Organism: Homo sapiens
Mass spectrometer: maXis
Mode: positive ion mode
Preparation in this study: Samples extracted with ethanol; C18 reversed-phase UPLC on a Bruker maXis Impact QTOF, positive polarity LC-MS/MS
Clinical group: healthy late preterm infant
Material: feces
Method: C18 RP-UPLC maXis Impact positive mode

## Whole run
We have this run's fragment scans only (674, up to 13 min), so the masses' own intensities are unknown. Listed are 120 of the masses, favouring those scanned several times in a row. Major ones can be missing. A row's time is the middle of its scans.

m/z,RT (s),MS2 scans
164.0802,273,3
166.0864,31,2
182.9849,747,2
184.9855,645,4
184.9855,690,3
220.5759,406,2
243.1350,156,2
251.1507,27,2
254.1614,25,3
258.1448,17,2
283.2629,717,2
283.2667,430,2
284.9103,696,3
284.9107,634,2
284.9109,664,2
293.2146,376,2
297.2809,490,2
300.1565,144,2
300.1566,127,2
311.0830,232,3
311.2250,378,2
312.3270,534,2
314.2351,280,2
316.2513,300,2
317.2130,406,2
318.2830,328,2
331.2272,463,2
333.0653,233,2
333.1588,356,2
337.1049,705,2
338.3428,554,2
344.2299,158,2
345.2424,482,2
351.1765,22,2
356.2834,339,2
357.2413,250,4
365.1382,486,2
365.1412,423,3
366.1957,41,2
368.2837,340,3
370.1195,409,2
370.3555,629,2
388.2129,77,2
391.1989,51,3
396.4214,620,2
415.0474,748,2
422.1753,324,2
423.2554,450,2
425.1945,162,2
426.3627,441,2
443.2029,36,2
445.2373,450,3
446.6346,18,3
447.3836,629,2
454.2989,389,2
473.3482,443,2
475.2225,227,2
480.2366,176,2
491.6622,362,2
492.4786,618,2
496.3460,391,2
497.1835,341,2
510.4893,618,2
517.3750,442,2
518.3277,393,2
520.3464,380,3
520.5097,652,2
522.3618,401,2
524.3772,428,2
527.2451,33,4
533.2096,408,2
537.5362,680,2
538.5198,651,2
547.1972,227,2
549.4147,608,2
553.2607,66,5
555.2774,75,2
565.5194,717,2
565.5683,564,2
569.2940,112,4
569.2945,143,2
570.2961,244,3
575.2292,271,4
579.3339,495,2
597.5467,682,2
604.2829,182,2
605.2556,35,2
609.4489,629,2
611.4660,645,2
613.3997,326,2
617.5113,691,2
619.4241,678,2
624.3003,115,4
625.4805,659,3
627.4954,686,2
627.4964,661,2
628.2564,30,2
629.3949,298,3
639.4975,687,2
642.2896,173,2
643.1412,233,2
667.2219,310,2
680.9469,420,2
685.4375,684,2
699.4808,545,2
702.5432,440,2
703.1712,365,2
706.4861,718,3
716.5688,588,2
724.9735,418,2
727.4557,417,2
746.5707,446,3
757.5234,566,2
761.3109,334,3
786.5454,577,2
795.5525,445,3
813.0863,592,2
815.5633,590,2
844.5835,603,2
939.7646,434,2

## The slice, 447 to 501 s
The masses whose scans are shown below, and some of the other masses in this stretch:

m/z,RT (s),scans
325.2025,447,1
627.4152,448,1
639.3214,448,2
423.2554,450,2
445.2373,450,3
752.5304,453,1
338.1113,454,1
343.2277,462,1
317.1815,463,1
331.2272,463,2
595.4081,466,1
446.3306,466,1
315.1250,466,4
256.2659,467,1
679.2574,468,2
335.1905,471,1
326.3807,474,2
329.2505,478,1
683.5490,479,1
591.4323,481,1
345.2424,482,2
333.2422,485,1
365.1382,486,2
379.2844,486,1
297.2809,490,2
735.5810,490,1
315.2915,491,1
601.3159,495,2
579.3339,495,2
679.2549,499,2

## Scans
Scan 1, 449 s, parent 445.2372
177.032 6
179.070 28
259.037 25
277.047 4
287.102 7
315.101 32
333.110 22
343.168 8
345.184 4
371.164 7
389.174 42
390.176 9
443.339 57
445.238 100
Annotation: Ion formula probably C20H39NaO7P+. A better scan would help confirm this.
Assigned peaks: 259.037 C8H13NaO6P+ (loss of C12H26O) | 277.047 C8H15NaO7P+ (loss of C12H24) | 287.102 C11H21NaO5P+ (loss of C9H18O2) | 315.101 C12H21NaO6P+ (loss of C8H18O) | 333.110 C12H23NaO7P+ (loss of C8H16) | 371.164 C16H29NaO6P+ (loss of C4H10O) | 389.174 C16H31NaO7P+ (loss of C4H8) | 445.238 C20H39NaO7P+ (precursor)

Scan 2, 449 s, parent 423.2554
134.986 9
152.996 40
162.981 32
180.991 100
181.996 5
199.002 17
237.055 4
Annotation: Tentatively dibutyl 2-dibutoxyphosphorylbutanedioate, CCCCOC(=O)CC(C(=O)OCCCC)P(=O)(OCCCC)OCCCC (C20H39O7P, [M+H]+). A better scan would help confirm this.
Assigned peaks: 134.986 C3H4O4P+ | 152.996 C3H6O5P+ | 162.981 C4H4O5P+ | 180.991 C4H6O6P+
Chance of each structure for C20H39O7P [M+H]+: dibutyl 2-dibutoxyphosphorylbutanedioate, CCCCOC(=O)CC(C(=O)OCCCC)P(=O)(OCCCC)OCCCC 53% | other 47%

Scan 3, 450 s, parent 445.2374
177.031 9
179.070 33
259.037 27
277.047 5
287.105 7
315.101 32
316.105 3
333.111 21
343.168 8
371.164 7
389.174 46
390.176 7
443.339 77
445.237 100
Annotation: Elutes with scan 2, and the two masses fit one molecule, C20H39O7P, as [M+H]+ there and [M+Na]+ here. That would make the ion C20H39NaO7P+.
Assigned peaks: 259.037 C8H13NaO6P+ (loss of C12H26O) | 277.047 C8H15NaO7P+ (loss of C12H24) | 287.105 C11H21NaO5P+ (loss of C9H18O2) | 315.101 C12H21NaO6P+ (loss of C8H18O) | 333.111 C12H23NaO7P+ (loss of C8H16) | 371.164 C16H29NaO6P+ (loss of C4H10O) | 389.174 C16H31NaO7P+ (loss of C4H8) | 445.237 C20H39NaO7P+ (precursor)

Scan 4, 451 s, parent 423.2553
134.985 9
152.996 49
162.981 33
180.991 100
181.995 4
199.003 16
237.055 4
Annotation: Tentatively dibutyl 2-dibutoxyphosphorylbutanedioate, CCCCOC(=O)CC(C(=O)OCCCC)P(=O)(OCCCC)OCCCC (C20H39O7P, [M+H]+). A better scan would help confirm this.
Assigned peaks: 134.985 C3H4O4P+ | 152.996 C3H6O5P+ | 162.981 C4H4O5P+ | 180.991 C4H6O6P+ | 237.055 C8H14O6P+ (loss of C12H26O)
Chance of each structure for C20H39O7P [M+H]+: dibutyl 2-dibutoxyphosphorylbutanedioate, CCCCOC(=O)CC(C(=O)OCCCC)P(=O)(OCCCC)OCCCC 58% | other 42%

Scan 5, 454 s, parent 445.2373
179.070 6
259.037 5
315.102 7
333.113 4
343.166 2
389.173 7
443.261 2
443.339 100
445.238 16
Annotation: Elutes with scan 2, and the two masses fit one molecule, C20H39O7P, as [M+H]+ there and [M+Na]+ here. So this ion is probably C20H39NaO7P+.

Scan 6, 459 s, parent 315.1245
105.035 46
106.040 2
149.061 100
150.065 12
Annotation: Likely Diethylene glycol dibenzoate, O=C(OCCOCCOC(=O)c1ccccc1)c1ccccc1 or a close isomer (C18H18O5, [M+H]+).
Assigned peaks: 105.035 C7H5O+ | 149.061 C9H9O2+ (loss of C9H10O3)
Chance of each structure for C18H18O5 [M+H]+: Diethylene glycol dibenzoate, O=C(OCCOCCOC(=O)c1ccccc1)c1ccccc1 42% | other 58%

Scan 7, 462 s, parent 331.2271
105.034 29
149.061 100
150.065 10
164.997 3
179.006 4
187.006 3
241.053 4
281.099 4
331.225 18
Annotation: Tentatively the lipid FA 18:3;O methyl ester (C19H32O3, [M+Na]+). This ion alone may not settle the call.
Assigned peaks: 105.034 C7H5O+ | 149.061 C9H9O2+ | 331.225 C19H32NaO3+ (precursor)

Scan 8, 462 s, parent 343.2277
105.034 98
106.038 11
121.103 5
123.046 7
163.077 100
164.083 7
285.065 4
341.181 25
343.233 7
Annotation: Candidate ion formulas, none certain: C22H31O3+ 0.80. Under C22H31O3+: fragments: 163.077 C10H11O2+, 123.046 C7H7O2+, 121.103 C9H13+, 105.034 C7H5O+.

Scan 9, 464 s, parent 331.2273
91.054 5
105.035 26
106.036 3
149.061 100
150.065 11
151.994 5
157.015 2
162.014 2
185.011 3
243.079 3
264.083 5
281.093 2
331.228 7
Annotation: Tentatively the lipid FA 18:3;O methyl ester (C19H32O3, [M+Na]+). This ion alone may not settle the call.
Assigned peaks: 91.054 C7H7+ | 105.035 C7H5O+ | 149.061 C9H9O2+ | 331.228 C19H32NaO3+ (precursor)

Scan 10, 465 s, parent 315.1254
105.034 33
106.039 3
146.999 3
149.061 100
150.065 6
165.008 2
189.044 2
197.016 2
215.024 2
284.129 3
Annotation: Likely Diethylene glycol dibenzoate, O=C(OCCOCCOC(=O)c1ccccc1)c1ccccc1 or a close isomer (C18H18O5, [M+H]+).
Assigned peaks: 105.034 C7H5O+ | 149.061 C9H9O2+ (loss of C9H10O3)
Chance of each structure for C18H18O5 [M+H]+: Diethylene glycol dibenzoate, O=C(OCCOCCOC(=O)c1ccccc1)c1ccccc1 44% | other 56%

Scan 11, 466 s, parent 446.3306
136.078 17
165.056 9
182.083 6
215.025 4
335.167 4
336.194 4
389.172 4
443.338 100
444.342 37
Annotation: Ion formula probably C27H44NO4+. A better scan would help confirm this. Much of the strong signal is not assigned to this ion.

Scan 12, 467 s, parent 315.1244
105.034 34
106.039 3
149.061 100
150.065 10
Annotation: Likely Diethylene glycol dibenzoate, O=C(OCCOCCOC(=O)c1ccccc1)c1ccccc1 or a close isomer (C18H18O5, [M+H]+).
Assigned peaks: 105.034 C7H5O+ | 149.061 C9H9O2+ (loss of C9H10O3)
Chance of each structure for C18H18O5 [M+H]+: Diethylene glycol dibenzoate, O=C(OCCOCCOC(=O)c1ccccc1)c1ccccc1 42% | other 58%

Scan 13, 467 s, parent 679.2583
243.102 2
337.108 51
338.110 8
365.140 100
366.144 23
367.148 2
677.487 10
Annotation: Candidate ion formulas, none certain: C33H43O15+ 0.24.

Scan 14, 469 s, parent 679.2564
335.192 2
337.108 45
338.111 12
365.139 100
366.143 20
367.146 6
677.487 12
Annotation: Candidate ion formulas, none certain: C40H39O10+ 0.20.

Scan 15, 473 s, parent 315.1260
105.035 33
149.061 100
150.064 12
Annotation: Likely Diethylene glycol dibenzoate, O=C(OCCOCCOC(=O)c1ccccc1)c1ccccc1 or a close isomer (C18H18O5, [M+H]+).
Assigned peaks: 105.035 C7H5O+ | 149.061 C9H9O2+ (loss of C9H10O3)
Chance of each structure for C18H18O5 [M+H]+: Diethylene glycol dibenzoate, O=C(OCCOCCOC(=O)c1ccccc1)c1ccccc1 45% | other 55%

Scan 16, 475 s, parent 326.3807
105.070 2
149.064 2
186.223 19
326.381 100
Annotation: Likely Didecyl-dimethylammonium, CCCCCCCCCC[N+](C)(C)CCCCCCCCCC or a close isomer (C22H48N, [M]+). Likely class: Organonitrogen compounds.
Assigned peaks: 186.223 C12H28N+ (loss of C10H20) | 326.381 C22H48N+ (precursor)

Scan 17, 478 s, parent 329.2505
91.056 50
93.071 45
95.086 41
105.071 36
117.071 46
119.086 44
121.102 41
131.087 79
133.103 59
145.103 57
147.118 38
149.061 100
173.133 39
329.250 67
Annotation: The ion is C22H33O2+.
Assigned peaks: 91.056 C7H7+ | 93.071 C7H9+ | 95.086 C7H11+ | 105.071 C8H9+ | 117.071 C9H9+ | 119.086 C9H11+ | 121.102 C9H13+ | 131.087 C10H11+ (loss of C12H22O2) | 133.103 C10H13+ (loss of C12H20O2) | 145.103 C11H13+ (loss of C11H20O2) | 147.118 C11H15+ (loss of C11H18O2) | 149.061 C9H9O2+ (loss of C13H24) | 173.133 C13H17+ (loss of C9H16O2) | 329.250 C22H33O2+ (precursor)

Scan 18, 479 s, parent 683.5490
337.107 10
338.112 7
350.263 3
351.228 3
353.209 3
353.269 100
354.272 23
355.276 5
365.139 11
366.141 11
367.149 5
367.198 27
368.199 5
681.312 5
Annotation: The ion is C38H76NaO8+. A better scan would help confirm this.

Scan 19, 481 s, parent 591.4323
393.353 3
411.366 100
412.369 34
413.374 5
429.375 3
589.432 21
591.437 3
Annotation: Likely formula C35H58O7 ([M+H]+, ion C35H59O7+). A better scan would help confirm this.
Assigned peaks: 411.366 C29H47O+ (loss of C6H12O6)
Chance of each structure for C35H58O7 [M+H]+: CCC(CCC(C)C1CCC2C3C(=O)C=C4CC(OC5OC(CO)C(O)C(O)C5O)CCC4(C)C3CCC12C)C(C)C 38% | other 62%

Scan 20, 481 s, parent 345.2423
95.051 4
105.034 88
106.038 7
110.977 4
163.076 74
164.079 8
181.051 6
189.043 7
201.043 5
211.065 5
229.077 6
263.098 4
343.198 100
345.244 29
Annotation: Ion formula probably C20H34NaO3+. This ion alone may not settle the call.
Assigned peaks: 95.051 C6H7O+ | 105.034 C7H5O+ | 163.076 C10H11O2+ | 345.244 C20H34NaO3+ (precursor)

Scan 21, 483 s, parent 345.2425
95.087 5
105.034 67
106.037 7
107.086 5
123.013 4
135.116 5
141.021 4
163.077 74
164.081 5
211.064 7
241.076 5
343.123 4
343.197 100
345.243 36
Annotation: Ion formula probably C22H33O3+.
Assigned peaks: 95.087 C7H11+ | 105.034 C7H5O+ | 107.086 C8H11+ | 135.116 C10H15+ | 163.077 C10H11O2+ (loss of C12H22O) | 345.243 C22H33O3+ (precursor)

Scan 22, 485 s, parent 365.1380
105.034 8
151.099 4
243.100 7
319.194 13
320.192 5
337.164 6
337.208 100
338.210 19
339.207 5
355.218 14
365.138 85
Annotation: The ion is C20H22NaO5+. A better scan would help confirm this. Much of the strong signal is not assigned to this ion.

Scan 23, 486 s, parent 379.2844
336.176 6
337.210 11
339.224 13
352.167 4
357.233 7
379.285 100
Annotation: Ion formula probably C23H39O4+. A better scan would help confirm this.

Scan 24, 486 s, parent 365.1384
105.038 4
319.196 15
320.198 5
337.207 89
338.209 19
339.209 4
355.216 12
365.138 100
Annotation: The ion is C20H22NaO5+. A better scan would help confirm this. Much of the strong signal is not assigned to this ion.

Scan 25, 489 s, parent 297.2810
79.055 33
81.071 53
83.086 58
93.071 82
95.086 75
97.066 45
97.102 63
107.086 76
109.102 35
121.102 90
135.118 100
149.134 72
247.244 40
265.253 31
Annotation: Likely formula C19H36O2 ([M+H]+, ion C19H37O2+).
Assigned peaks: 79.055 C6H7+ | 81.071 C6H9+ | 83.086 C6H11+ | 93.071 C7H9+ | 95.086 C7H11+ | 97.066 C6H9O+ | 97.102 C7H13+ | 107.086 C8H11+ | 109.102 C8H13+ (loss of C11H24O2) | 121.102 C9H13+ | 135.118 C10H15+ | 149.134 C11H17+ | 247.244 C18H31+ | 265.253 C18H33O+ (loss of CH4O)

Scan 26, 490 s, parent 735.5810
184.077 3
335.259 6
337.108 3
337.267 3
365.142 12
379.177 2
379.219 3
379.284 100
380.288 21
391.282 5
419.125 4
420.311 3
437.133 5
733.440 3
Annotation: The ion is C42H80NaO8+. Likely class: Glycerolipids.

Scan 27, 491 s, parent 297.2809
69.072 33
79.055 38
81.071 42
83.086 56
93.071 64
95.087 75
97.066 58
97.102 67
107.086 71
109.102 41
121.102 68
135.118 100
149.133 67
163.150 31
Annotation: Likely the lipid FA 18:1 methyl ester (C19H36O2, [M+H]+).
Assigned peaks: 69.072 C5H9+ | 79.055 C6H7+ | 81.071 C6H9+ | 83.086 C6H11+ | 93.071 C7H9+ | 95.087 C7H11+ | 97.066 C6H9O+ | 97.102 C7H13+ | 107.086 C8H11+ | 109.102 C8H13+ (loss of C11H24O2) | 121.102 C9H13+ | 135.118 C10H15+ | 149.133 C11H17+ | 163.150 C12H19+

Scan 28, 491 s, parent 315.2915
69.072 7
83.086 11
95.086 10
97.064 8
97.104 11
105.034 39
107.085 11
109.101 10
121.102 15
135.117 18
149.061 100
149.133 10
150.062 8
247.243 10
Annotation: Ion formula probably C19H39O3+. This ion alone may not settle the call.

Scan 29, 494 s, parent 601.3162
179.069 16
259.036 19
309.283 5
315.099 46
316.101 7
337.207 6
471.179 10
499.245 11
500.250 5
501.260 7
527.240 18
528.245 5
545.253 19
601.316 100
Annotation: Likely formula C28H51O10P ([M+Na]+, ion C28H51NaO10P+). A better scan would help confirm this.
Assigned peaks: 309.283 C20H37O2+ | 471.179 C20H33NaO9P+ (loss of C8H18O) | 527.240 C24H41NaO9P+ (loss of C4H10O) | 545.253 C24H43NaO10P+ (loss of C4H8) | 601.316 C28H51NaO10P+ (precursor)

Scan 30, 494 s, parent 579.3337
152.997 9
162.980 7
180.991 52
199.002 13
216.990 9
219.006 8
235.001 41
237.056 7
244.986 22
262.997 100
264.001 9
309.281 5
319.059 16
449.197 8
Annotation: Comes out with scan 29, and together they fit one molecule, C28H51O10P, as [M+Na]+ there and [M+H]+ here. The ion is then C28H52O10P+.
Assigned peaks: 152.997 C3H6O5P+ | 162.980 C4H4O5P+ | 180.991 C4H6O6P+ | 216.990 C7H6O6P+ | 219.006 C7H8O6P+ | 244.986 C8H6O7P+ | 309.281 C20H37O2+ | 449.197 C20H34O9P+ (loss of C8H18O)
Chance of each structure for C28H51O10P [M+H]+: CCCCOC(=O)CC(C(=O)OCCCC)P(=O)(OCCCC)C(CC(=O)OCCCC)C(=O)OCCCC (in silico) 13% | other 87%

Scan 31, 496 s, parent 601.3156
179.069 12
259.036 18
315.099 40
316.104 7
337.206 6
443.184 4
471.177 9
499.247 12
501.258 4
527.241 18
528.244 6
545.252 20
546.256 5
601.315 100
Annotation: Likely formula C28H51O10P ([M+Na]+, ion C28H51NaO10P+). A better scan would help confirm this.
Assigned peaks: 179.069 C8H12NaO3+ | 443.184 C19H33NaO8P+ (loss of C9H18O2) | 471.177 C20H33NaO9P+ (loss of C8H18O) | 527.241 C24H41NaO9P+ (loss of C4H10O) | 545.252 C24H43NaO10P+ (loss of C4H8) | 601.315 C28H51NaO10P+ (precursor)

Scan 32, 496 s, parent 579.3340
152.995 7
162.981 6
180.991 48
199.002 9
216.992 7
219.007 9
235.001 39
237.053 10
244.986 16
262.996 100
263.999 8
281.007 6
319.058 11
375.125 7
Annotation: Comes out with scan 29, and together they fit one molecule, C28H51O10P, as [M+Na]+ there and [M+H]+ here. So this ion is probably C28H52O10P+.
Assigned peaks: 152.995 C3H6O5P+ | 162.981 C4H4O5P+ | 180.991 C4H6O6P+ | 216.992 C7H6O6P+ | 244.986 C8H6O7P+
Chance of each structure for C28H51O10P [M+H]+: CCCCOC(=O)CC(C(=O)OCCCC)P(=O)(OCCCC)C(CC(=O)OCCCC)C(=O)OCCCC (in silico) 11% | other 89%

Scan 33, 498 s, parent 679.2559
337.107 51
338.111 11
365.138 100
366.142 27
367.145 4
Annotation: Candidate ion formulas, none certain: C40H39O10+ 0.14.

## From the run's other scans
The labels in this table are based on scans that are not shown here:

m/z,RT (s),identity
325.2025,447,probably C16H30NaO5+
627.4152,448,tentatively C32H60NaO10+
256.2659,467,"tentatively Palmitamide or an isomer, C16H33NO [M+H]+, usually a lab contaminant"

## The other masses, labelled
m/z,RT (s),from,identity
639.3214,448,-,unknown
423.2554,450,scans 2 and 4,"tentatively dibutyl 2-dibutoxyphosphorylbutanedioate, C20H39O7P [M+H]+, usually a lab contaminant"
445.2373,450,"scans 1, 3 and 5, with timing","probably [M+Na]+ of the molecule that gives 423.2554 (tentatively dibutyl 2-dibutoxyphosphorylbutanedioate), usually a lab contaminant"
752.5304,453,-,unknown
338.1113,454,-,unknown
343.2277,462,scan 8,unknown
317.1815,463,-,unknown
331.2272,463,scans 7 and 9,"tentatively FA 18:3;O methyl ester, C19H32O3 [M+Na]+"
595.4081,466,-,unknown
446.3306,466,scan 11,tentatively C27H44NO4+ (the spectrum may be mixed)
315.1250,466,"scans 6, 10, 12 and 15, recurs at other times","likely Diethylene glycol dibenzoate or an isomer, C18H18O5 [M+H]+, usually a lab contaminant (perhaps background, or a peak's tail)"
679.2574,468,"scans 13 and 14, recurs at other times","unknown (perhaps background, or a peak's tail)"
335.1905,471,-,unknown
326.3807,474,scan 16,"likely Didecyl-dimethylammonium or an isomer, C22H48N [M]+, usually a lab contaminant"
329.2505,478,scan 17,C22H33O2+
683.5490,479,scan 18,probably C38H76NaO8+
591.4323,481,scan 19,probably C35H58O7 [M+H]+
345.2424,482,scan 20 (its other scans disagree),tentatively C20H34NaO3+
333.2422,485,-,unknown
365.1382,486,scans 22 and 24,probably C20H22NaO5+ (the spectrum may be mixed)
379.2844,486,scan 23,tentatively C23H39O4+
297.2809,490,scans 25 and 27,"likely FA 18:1 methyl ester, C19H36O2 [M+H]+"
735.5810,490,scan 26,C42H80NaO8+
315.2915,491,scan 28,tentatively C19H39O3+
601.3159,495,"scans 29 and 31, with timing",probably [M+Na]+ of the molecule that gives 579.3339 (C28H51O10P)
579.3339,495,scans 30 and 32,probably C28H51O10P [M+H]+
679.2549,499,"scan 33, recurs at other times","unknown (perhaps background, or a peak's tail)"

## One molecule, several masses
- At 450 s, 2 masses probably come from one molecule, tentatively dibutyl 2-dibutoxyphosphorylbutanedioate (C20H39O7P), usually a lab contaminant: 423.2554 [M+H]+ and 445.2373 [M+Na]+.
- At 495 s, 2 masses probably come from one molecule, C28H51O10P: 579.3339 [M+H]+ and 601.3159 [M+Na]+.